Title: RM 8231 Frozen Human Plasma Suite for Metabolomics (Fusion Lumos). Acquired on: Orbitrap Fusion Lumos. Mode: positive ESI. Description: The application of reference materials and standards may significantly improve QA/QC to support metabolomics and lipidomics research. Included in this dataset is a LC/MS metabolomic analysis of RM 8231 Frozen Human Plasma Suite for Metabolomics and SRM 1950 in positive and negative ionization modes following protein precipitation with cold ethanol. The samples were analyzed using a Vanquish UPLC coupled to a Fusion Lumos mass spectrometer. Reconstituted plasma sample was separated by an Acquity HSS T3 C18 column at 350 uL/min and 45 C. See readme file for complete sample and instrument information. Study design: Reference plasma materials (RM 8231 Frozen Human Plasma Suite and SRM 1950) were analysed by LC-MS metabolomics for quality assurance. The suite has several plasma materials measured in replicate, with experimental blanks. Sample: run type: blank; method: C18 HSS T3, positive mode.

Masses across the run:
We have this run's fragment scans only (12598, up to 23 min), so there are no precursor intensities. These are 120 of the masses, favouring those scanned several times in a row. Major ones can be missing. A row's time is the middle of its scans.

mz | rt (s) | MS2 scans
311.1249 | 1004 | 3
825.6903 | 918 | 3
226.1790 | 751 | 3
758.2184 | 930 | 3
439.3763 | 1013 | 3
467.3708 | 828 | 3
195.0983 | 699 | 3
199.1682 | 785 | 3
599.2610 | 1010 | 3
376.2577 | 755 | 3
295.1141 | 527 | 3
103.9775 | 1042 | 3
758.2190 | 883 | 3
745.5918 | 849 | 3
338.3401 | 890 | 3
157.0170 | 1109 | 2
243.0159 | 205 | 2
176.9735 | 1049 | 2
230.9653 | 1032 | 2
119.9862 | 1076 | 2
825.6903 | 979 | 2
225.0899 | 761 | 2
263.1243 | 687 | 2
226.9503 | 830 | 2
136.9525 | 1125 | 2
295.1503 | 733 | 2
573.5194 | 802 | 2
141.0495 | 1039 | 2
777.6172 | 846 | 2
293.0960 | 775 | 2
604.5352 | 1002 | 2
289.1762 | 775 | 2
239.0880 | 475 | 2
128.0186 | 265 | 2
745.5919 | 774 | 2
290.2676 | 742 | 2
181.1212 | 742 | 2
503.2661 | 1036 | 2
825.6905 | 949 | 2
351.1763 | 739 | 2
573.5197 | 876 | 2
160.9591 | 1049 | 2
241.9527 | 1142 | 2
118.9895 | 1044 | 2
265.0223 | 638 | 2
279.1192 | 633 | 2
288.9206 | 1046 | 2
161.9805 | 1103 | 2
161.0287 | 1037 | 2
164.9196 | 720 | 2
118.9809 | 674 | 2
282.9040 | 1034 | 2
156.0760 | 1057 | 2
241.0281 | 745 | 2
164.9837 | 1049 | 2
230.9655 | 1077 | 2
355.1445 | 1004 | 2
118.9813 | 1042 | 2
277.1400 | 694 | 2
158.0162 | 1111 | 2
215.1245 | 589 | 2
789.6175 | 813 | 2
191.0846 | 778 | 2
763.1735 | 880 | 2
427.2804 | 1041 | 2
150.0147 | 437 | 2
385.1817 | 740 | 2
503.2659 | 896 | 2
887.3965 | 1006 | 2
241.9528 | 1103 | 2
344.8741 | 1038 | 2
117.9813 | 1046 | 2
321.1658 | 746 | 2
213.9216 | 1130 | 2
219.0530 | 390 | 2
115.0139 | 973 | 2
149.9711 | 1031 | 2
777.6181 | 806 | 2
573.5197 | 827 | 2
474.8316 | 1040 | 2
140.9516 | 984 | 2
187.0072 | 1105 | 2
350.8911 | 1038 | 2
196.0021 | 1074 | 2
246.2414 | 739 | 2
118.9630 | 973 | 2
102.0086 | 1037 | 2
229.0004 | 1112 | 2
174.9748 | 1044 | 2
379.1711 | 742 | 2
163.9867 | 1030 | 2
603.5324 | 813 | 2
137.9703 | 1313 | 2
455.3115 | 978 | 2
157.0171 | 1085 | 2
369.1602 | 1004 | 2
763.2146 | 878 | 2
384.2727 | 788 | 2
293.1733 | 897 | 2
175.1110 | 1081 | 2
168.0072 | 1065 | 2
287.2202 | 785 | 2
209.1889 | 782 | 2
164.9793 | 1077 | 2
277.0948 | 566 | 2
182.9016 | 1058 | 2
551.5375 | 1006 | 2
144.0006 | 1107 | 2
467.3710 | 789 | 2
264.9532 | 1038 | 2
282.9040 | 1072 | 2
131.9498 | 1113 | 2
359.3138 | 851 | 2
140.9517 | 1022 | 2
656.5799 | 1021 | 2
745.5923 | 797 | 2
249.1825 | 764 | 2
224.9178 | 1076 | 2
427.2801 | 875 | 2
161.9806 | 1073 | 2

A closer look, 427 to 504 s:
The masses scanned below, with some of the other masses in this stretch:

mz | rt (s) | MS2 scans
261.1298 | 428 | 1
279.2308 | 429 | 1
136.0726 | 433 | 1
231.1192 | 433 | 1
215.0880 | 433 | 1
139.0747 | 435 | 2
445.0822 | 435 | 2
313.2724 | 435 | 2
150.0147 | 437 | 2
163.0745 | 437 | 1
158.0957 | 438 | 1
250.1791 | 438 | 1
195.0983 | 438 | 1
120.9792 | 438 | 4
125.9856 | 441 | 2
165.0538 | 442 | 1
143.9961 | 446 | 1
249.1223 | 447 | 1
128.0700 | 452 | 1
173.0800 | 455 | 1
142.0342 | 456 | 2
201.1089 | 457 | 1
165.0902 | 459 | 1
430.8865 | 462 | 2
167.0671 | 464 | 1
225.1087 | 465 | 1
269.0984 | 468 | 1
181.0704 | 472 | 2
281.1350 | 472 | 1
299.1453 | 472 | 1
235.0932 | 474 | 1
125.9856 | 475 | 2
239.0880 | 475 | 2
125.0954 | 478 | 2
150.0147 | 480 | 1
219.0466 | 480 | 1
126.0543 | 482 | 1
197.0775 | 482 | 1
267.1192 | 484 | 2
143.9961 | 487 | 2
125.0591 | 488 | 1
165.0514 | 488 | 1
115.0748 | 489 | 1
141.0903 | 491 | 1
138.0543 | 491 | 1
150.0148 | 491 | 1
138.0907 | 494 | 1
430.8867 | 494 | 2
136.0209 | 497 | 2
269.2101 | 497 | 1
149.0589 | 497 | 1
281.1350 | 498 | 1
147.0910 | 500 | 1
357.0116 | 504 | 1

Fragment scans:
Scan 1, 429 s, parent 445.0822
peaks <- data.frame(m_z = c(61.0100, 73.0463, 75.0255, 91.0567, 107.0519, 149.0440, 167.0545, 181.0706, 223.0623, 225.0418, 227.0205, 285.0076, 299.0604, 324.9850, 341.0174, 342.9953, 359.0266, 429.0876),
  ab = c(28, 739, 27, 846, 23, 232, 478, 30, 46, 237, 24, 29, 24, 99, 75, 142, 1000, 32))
Reads as siloxane background ion.

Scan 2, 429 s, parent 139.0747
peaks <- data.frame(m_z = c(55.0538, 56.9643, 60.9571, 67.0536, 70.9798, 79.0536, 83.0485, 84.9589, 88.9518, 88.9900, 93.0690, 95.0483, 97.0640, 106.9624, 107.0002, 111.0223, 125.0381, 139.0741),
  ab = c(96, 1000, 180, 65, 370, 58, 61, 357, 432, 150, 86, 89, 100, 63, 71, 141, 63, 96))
Ion formula probably C8H11O2+. This spectrum alone may not be enough to confirm it. Some main peaks are unassigned, so the spectrum may be mixed.

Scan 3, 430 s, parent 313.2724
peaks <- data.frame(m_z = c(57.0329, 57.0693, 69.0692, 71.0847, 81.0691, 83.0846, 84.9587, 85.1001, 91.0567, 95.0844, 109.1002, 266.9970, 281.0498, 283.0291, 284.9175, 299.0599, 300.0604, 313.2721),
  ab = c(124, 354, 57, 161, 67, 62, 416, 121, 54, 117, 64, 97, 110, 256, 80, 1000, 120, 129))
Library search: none. No formula scored well. Low-mass fragments fit 109.1002 C8H13+, 95.0844 C7H11+, 85.1001 C6H13+, 83.0846 C6H11+, 81.0691 C6H9+, 71.0847 C5H11+, 69.0692 C5H9+, 57.0693 C4H9+, 57.0329 C3H5O+.

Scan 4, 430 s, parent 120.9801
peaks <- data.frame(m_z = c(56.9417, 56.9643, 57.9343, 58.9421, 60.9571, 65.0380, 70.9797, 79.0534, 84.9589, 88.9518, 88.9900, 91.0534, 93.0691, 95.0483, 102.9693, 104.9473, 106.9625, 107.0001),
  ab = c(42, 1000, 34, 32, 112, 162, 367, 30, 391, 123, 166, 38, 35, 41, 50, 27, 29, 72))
Reads as inorganic or metal-containing ion.

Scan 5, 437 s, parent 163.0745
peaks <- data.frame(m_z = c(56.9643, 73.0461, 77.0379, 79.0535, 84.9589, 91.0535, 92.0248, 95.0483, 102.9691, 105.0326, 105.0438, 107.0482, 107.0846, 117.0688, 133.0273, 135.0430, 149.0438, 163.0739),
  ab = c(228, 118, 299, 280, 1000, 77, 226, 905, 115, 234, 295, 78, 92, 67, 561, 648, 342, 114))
Composition C10H11O2+; not identified further.
Candidates, with the chance of each:
- Allyl benzoate, C=CCOC(=O)c1ccccc1 as [M+H]+ (0.08)
- Ethyl 2-methoxybenzoate, CCOC(=O)c1ccccc1OC as [M+H-H2O]+ (0.06)
- not listed (0.86)
Peak assignments:
- 77.0379 = C6H5+ (loss of C4H6O2)
- 79.0535 = C6H7+ (loss of C4H4O2)
- 91.0535 = C7H7+ (loss of C3H4O2)
- 92.0248 = C6H4O+•
- 95.0483 = C6H7O+ (loss of C4H4O)
- 105.0326 = C7H5O+ (loss of C3H6O)
- 107.0846 = C8H11+ (loss of C2O2)
- 117.0688 = C9H9+ (loss of CH2O2)
- 133.0273 = C8H5O2+ (loss of C2H6)
- 135.0430 = C8H7O2+ (loss of C2H4)
- 163.0739 = precursor

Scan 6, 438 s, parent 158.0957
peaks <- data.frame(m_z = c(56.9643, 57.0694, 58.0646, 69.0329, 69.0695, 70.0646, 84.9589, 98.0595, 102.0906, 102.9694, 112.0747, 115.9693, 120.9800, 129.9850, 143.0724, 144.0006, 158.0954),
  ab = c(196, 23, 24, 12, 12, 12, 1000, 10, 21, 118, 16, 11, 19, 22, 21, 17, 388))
Ion formula probably C11H12N+. This spectrum alone may not be enough to confirm it. Some main peaks are unassigned, so the spectrum may be mixed.

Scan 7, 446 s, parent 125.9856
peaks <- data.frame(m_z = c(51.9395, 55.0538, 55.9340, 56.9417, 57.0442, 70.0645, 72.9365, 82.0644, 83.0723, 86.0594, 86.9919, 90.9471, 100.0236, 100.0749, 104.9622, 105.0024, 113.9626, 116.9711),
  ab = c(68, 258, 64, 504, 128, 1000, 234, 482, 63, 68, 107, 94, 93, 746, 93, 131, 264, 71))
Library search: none. No formula scored well.

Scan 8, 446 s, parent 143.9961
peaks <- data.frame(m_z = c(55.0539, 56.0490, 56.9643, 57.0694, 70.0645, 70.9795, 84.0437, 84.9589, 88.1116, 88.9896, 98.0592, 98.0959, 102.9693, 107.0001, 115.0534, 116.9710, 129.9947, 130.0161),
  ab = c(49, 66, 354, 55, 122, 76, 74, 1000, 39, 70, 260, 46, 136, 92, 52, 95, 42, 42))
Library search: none. No formula scored well.

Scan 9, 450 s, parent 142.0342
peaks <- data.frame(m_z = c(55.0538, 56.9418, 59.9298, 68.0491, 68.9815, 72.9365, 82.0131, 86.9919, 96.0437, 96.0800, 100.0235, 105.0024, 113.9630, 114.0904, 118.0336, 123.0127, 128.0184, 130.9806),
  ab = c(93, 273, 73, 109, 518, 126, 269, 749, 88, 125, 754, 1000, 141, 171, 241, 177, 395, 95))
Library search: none. No formula scored well. Precursor loses C2H2O to 100.0235, C2H4O2 to 82.0131.

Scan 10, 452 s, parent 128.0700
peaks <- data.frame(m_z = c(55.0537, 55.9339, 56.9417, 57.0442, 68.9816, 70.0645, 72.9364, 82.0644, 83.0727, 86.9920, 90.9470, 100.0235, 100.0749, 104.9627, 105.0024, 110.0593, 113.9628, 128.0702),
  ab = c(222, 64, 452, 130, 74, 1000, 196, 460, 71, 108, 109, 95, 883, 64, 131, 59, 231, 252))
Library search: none. Candidate ion formulas, none certain: C6H10NO2+, score 0.77. If right, neutral C6H9NO2, [M+H]+. Under C6H10NO2+: assigned ions: 110.0593 C6H8NO+, 100.0749 C5H10NO+, 82.0644 C5H8N+, 70.0645 C4H8N+, 55.0537 C4H7+. Precursor loses CO to 100.0749, CH2O2 to 82.0644.

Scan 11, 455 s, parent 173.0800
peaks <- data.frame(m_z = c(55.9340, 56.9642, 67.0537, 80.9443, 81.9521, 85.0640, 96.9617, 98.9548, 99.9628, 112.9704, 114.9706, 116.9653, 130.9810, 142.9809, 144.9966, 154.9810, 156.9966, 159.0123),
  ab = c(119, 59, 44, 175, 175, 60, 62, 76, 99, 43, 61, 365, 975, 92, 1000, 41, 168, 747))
Ion formula probably C8H13O4+. This spectrum alone may not be enough to confirm it. Some main peaks are unassigned, so the spectrum may be mixed.

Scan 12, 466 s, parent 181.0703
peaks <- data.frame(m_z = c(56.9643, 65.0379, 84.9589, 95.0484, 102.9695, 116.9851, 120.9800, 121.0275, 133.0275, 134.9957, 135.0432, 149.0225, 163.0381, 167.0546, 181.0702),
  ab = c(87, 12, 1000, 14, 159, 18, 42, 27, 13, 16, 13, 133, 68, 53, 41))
Ion formula probably C7H9N4O2+. A better scan would help confirm this. Some main peaks are unassigned, so the spectrum may be mixed.

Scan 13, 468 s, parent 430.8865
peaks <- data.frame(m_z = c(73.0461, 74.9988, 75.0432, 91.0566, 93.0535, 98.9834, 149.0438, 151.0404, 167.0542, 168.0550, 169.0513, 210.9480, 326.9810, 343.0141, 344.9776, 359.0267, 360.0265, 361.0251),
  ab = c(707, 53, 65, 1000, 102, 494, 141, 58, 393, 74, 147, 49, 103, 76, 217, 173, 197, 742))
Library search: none. No formula scored well. Low-mass fragments fit 93.0535 C3H9O3+, 75.0432 C3H7O2+.

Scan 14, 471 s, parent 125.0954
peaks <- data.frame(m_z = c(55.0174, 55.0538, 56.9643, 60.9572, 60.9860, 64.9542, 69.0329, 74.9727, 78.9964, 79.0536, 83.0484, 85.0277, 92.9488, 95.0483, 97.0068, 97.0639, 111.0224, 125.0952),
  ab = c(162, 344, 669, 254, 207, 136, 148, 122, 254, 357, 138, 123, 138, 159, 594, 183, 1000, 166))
C8H13O+; most likely C8H12O as [M+H]+. No structure assigned. Some main peaks are unassigned, so the spectrum may be mixed.

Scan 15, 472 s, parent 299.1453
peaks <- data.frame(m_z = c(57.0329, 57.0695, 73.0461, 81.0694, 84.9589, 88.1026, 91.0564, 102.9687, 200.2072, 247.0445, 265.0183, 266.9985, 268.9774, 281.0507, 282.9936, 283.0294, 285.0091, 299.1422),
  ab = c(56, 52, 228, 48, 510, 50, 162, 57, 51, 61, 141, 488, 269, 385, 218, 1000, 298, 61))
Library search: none. No formula scored well. Low-mass fragments fit 57.0695 C4H9+, 57.0329 C3H5O+.

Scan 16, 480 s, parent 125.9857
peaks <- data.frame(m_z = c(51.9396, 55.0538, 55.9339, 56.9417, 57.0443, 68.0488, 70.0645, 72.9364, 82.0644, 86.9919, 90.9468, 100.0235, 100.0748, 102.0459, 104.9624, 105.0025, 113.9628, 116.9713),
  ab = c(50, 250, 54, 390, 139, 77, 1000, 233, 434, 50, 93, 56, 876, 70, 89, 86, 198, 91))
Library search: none. No formula scored well.

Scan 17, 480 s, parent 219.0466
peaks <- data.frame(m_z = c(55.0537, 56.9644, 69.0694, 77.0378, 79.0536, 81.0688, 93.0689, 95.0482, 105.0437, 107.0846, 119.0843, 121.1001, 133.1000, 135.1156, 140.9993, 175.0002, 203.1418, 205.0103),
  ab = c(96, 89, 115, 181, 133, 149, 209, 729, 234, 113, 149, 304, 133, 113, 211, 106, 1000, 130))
Composition C12H11O2S+; not identified further.

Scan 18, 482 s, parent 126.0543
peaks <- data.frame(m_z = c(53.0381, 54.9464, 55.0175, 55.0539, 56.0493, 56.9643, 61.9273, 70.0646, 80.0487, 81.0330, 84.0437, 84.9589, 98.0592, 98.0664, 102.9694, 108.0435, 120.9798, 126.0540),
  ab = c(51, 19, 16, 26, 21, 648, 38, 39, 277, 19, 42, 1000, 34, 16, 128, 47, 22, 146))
C6H8NO2+; most likely C6H7NO2 as [M+H]+. No structure assigned. Some main peaks are unassigned, so the spectrum may be mixed.

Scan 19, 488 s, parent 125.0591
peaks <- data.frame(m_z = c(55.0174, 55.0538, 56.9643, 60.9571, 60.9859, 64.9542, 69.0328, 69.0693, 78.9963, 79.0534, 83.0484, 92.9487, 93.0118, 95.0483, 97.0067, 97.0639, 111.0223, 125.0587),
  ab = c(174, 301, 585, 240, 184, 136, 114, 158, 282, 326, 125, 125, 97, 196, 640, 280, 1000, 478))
C7H9O2+; most likely C7H8O2 as [M+H]+. No structure assigned. Some main peaks are unassigned, so the spectrum may be mixed.

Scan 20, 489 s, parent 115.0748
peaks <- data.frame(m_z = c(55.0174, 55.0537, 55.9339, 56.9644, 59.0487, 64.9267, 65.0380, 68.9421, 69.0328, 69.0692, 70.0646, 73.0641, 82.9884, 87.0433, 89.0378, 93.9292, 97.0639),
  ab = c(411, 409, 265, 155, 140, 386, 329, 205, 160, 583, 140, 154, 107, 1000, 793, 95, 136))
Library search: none. No formula scored well. Precursor loses C2H4 to 87.0433, CH2O2 to 69.0692, C2H6O to 69.0328, C2H4O2 to 55.0537. Low-mass fragments fit 87.0433 C4H7O2+, 70.0646 C4H8N+, 69.0692 C5H9+, 59.0487 C3H7O+, 55.0537 C4H7+, 55.0174 C3H3O+.

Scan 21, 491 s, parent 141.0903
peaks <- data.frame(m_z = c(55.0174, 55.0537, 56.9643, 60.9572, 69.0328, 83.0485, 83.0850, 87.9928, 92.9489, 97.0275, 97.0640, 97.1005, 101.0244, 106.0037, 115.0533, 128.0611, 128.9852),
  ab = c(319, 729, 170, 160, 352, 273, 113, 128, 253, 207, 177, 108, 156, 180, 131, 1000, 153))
C8H13O2+; most likely C8H12O2 as [M+H]+. No structure assigned. Some main peaks are unassigned, so the spectrum may be mixed.

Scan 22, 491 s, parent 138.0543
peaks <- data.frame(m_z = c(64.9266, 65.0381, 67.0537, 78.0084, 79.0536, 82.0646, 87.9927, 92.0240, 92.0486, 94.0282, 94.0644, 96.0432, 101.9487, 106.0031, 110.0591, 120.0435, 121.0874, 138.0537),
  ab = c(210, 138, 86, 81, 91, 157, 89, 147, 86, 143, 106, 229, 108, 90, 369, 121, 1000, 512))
Composition C7H8NO2+; not identified further.
Peak assignments:
- 65.0381 = C5H5+ (loss of C2H3NO2)
- 67.0537 = C5H7+ (loss of C2HNO2)
- 79.0536 = C6H7+ (loss of CHNO2)
- 82.0646 = C5H8N+ (loss of C2O2)
- 92.0240 = C6H4O+•
- 92.0486 = C6H6N+ (loss of CH2O2)
- 94.0282 = C5H4NO+ (loss of C2H4O)
- 94.0644 = C6H8N+ (loss of CO2)
- 96.0432 = C5H6NO+ (loss of C2H2O)
- 110.0591 = C6H8NO+ (loss of CO)
- 120.0435 = C7H6NO+ (loss of H2O)
- 138.0537 = precursor

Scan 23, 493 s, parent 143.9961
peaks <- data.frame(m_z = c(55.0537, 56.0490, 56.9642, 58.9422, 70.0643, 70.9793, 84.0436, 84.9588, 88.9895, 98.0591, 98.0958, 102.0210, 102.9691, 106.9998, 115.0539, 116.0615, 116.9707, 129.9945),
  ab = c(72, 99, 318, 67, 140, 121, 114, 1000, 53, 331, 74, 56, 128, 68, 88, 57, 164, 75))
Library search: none. No formula scored well.

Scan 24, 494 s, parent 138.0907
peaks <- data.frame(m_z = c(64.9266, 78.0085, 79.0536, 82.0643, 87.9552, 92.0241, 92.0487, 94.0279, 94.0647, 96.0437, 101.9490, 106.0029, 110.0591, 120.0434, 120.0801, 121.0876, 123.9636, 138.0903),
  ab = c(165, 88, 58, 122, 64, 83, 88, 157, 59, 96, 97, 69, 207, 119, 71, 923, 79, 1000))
C8H12NO+; most likely C8H11NO as [M+H]+. No structure assigned.
Peak assignments:
- 79.0536 = C6H7+ (loss of C2H5NO)
- 82.0643 = C5H8N+ (loss of C3H4O)
- 92.0487 = C6H6N+ (loss of C2H6O)
- 94.0279 = C5H4NO+ (loss of C3H8)
- 94.0647 = C6H8N+ (loss of C2H4O)
- 96.0437 = C5H6NO+ (loss of C3H6)
- 110.0591 = C6H8NO+ (loss of C2H4)
- 120.0801 = C8H10N+ (loss of H2O)
- 121.0876 = C8H11N+•
- 138.0903 = precursor

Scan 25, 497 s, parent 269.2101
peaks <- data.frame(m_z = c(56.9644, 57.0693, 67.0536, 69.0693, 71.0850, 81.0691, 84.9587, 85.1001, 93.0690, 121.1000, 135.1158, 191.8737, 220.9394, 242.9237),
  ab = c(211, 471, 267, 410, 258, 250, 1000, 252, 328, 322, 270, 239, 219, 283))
Ion formula probably C16H29O3+.
Candidates for C16H28O3 [M+H]+, with the chance of each:
- COC(C)(C)CCCC(C)CC=CC(C)=CC(=O)O (0.17)
- 3-oxo-2-pentyl-cyclopentanehexanoic acid, CCCCCC1C(=O)CCC1CCCCCC(=O)O (0.06)
- not listed (0.77)
Peak assignments:
- 57.0693 = C4H9+
- 67.0536 = C5H7+
- 69.0693 = C5H9+
- 71.0850 = C5H11+
- 81.0691 = C6H9+
- 85.1001 = C6H13+
- 93.0690 = C7H9+
- 121.1000 = C9H13+
- 135.1158 = C10H15+

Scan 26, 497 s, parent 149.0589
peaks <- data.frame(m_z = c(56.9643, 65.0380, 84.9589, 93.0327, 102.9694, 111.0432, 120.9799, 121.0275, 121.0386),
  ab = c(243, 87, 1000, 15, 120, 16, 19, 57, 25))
Ion formula probably C9H9O2+. Some main peaks are unassigned, so the spectrum may be mixed.

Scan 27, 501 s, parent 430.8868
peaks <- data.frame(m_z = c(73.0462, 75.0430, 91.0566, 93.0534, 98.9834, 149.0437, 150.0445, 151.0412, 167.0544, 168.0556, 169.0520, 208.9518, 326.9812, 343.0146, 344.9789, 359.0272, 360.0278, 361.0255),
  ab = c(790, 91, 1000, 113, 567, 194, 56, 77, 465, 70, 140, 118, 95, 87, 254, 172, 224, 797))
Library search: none. No formula scored well. Low-mass fragments fit 93.0534 C3H9O3+, 75.0430 C3H7O2+.

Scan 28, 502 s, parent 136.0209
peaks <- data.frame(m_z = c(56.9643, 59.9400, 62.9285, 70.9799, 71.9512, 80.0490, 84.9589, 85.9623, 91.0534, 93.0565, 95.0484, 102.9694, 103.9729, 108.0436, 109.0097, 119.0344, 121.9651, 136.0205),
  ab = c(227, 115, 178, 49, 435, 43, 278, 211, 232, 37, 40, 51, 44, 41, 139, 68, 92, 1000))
Ion formula probably C7H6NS+. This spectrum alone may not be enough to confirm it. Some main peaks are unassigned, so the spectrum may be mixed.

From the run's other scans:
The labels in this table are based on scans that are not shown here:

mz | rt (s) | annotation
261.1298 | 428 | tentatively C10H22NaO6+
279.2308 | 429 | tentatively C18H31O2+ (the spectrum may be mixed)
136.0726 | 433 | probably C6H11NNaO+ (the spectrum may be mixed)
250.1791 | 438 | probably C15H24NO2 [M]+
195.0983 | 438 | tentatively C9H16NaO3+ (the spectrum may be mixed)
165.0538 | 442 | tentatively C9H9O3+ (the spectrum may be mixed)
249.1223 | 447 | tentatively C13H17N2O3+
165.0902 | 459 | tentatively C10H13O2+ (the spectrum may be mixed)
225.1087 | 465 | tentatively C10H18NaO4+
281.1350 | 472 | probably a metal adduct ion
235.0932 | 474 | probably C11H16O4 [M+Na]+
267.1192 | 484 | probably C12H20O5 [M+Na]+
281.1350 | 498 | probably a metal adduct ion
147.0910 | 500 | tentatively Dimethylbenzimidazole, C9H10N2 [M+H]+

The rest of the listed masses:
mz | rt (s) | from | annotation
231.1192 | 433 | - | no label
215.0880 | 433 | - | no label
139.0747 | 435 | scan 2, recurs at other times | tentatively C8H11O2+ (the spectrum may be mixed) (perhaps background, or a peak's tail)
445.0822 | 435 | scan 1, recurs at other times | probably a siloxane background ion (perhaps background, or a peak's tail)
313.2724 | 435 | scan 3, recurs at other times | no label (perhaps background, or a peak's tail)
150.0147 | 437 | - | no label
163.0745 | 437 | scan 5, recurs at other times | C10H11O2+ (perhaps background, or a peak's tail)
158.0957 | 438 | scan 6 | tentatively C11H12N+ (the spectrum may be mixed)
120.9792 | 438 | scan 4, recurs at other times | probably an inorganic or metal-containing ion (perhaps background, or a peak's tail)
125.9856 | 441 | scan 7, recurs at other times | no label (perhaps background, or a peak's tail)
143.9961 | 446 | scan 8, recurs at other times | no label (perhaps background, or a peak's tail)
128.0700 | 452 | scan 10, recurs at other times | no label (perhaps background, or a peak's tail)
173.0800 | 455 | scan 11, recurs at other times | tentatively C8H13O4+ (the spectrum may be mixed) (perhaps background, or a peak's tail)
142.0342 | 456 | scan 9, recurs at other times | no label (perhaps background, or a peak's tail)
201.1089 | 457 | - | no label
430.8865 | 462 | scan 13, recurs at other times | no label (perhaps background, or a peak's tail)
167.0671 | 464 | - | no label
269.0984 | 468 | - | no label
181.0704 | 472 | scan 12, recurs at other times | tentatively C7H9N4O2+ (the spectrum may be mixed) (perhaps background, or a peak's tail)
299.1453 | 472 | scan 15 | no label
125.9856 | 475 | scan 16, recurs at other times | no label (perhaps background, or a peak's tail)
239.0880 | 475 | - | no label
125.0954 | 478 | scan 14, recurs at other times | probably C8H12O [M+H]+ (the spectrum may be mixed) (perhaps background, or a peak's tail)
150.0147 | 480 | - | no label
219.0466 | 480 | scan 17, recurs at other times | probably C12H11O2S+ (perhaps background, or a peak's tail)
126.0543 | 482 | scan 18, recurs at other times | probably C6H7NO2 [M+H]+ (the spectrum may be mixed) (perhaps background, or a peak's tail)
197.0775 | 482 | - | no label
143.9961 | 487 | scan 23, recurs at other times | no label (perhaps background, or a peak's tail)
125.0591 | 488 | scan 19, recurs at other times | probably C7H8O2 [M+H]+ (the spectrum may be mixed) (perhaps background, or a peak's tail)
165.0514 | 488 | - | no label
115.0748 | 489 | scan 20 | no label
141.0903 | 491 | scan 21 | probably C8H12O2 [M+H]+ (the spectrum may be mixed)
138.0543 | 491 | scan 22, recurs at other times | C7H8NO2+ (perhaps background, or a peak's tail)
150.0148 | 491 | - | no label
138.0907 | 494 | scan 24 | probably C8H11NO [M+H]+
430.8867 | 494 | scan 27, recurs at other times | no label (perhaps background, or a peak's tail)
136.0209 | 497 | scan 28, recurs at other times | tentatively C7H6NS+ (the spectrum may be mixed) (perhaps background, or a peak's tail)
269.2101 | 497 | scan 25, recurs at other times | tentatively C16H29O3+ (perhaps background, or a peak's tail)
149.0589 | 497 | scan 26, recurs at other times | tentatively C9H9O2+ (the spectrum may be mixed) (perhaps background, or a peak's tail)
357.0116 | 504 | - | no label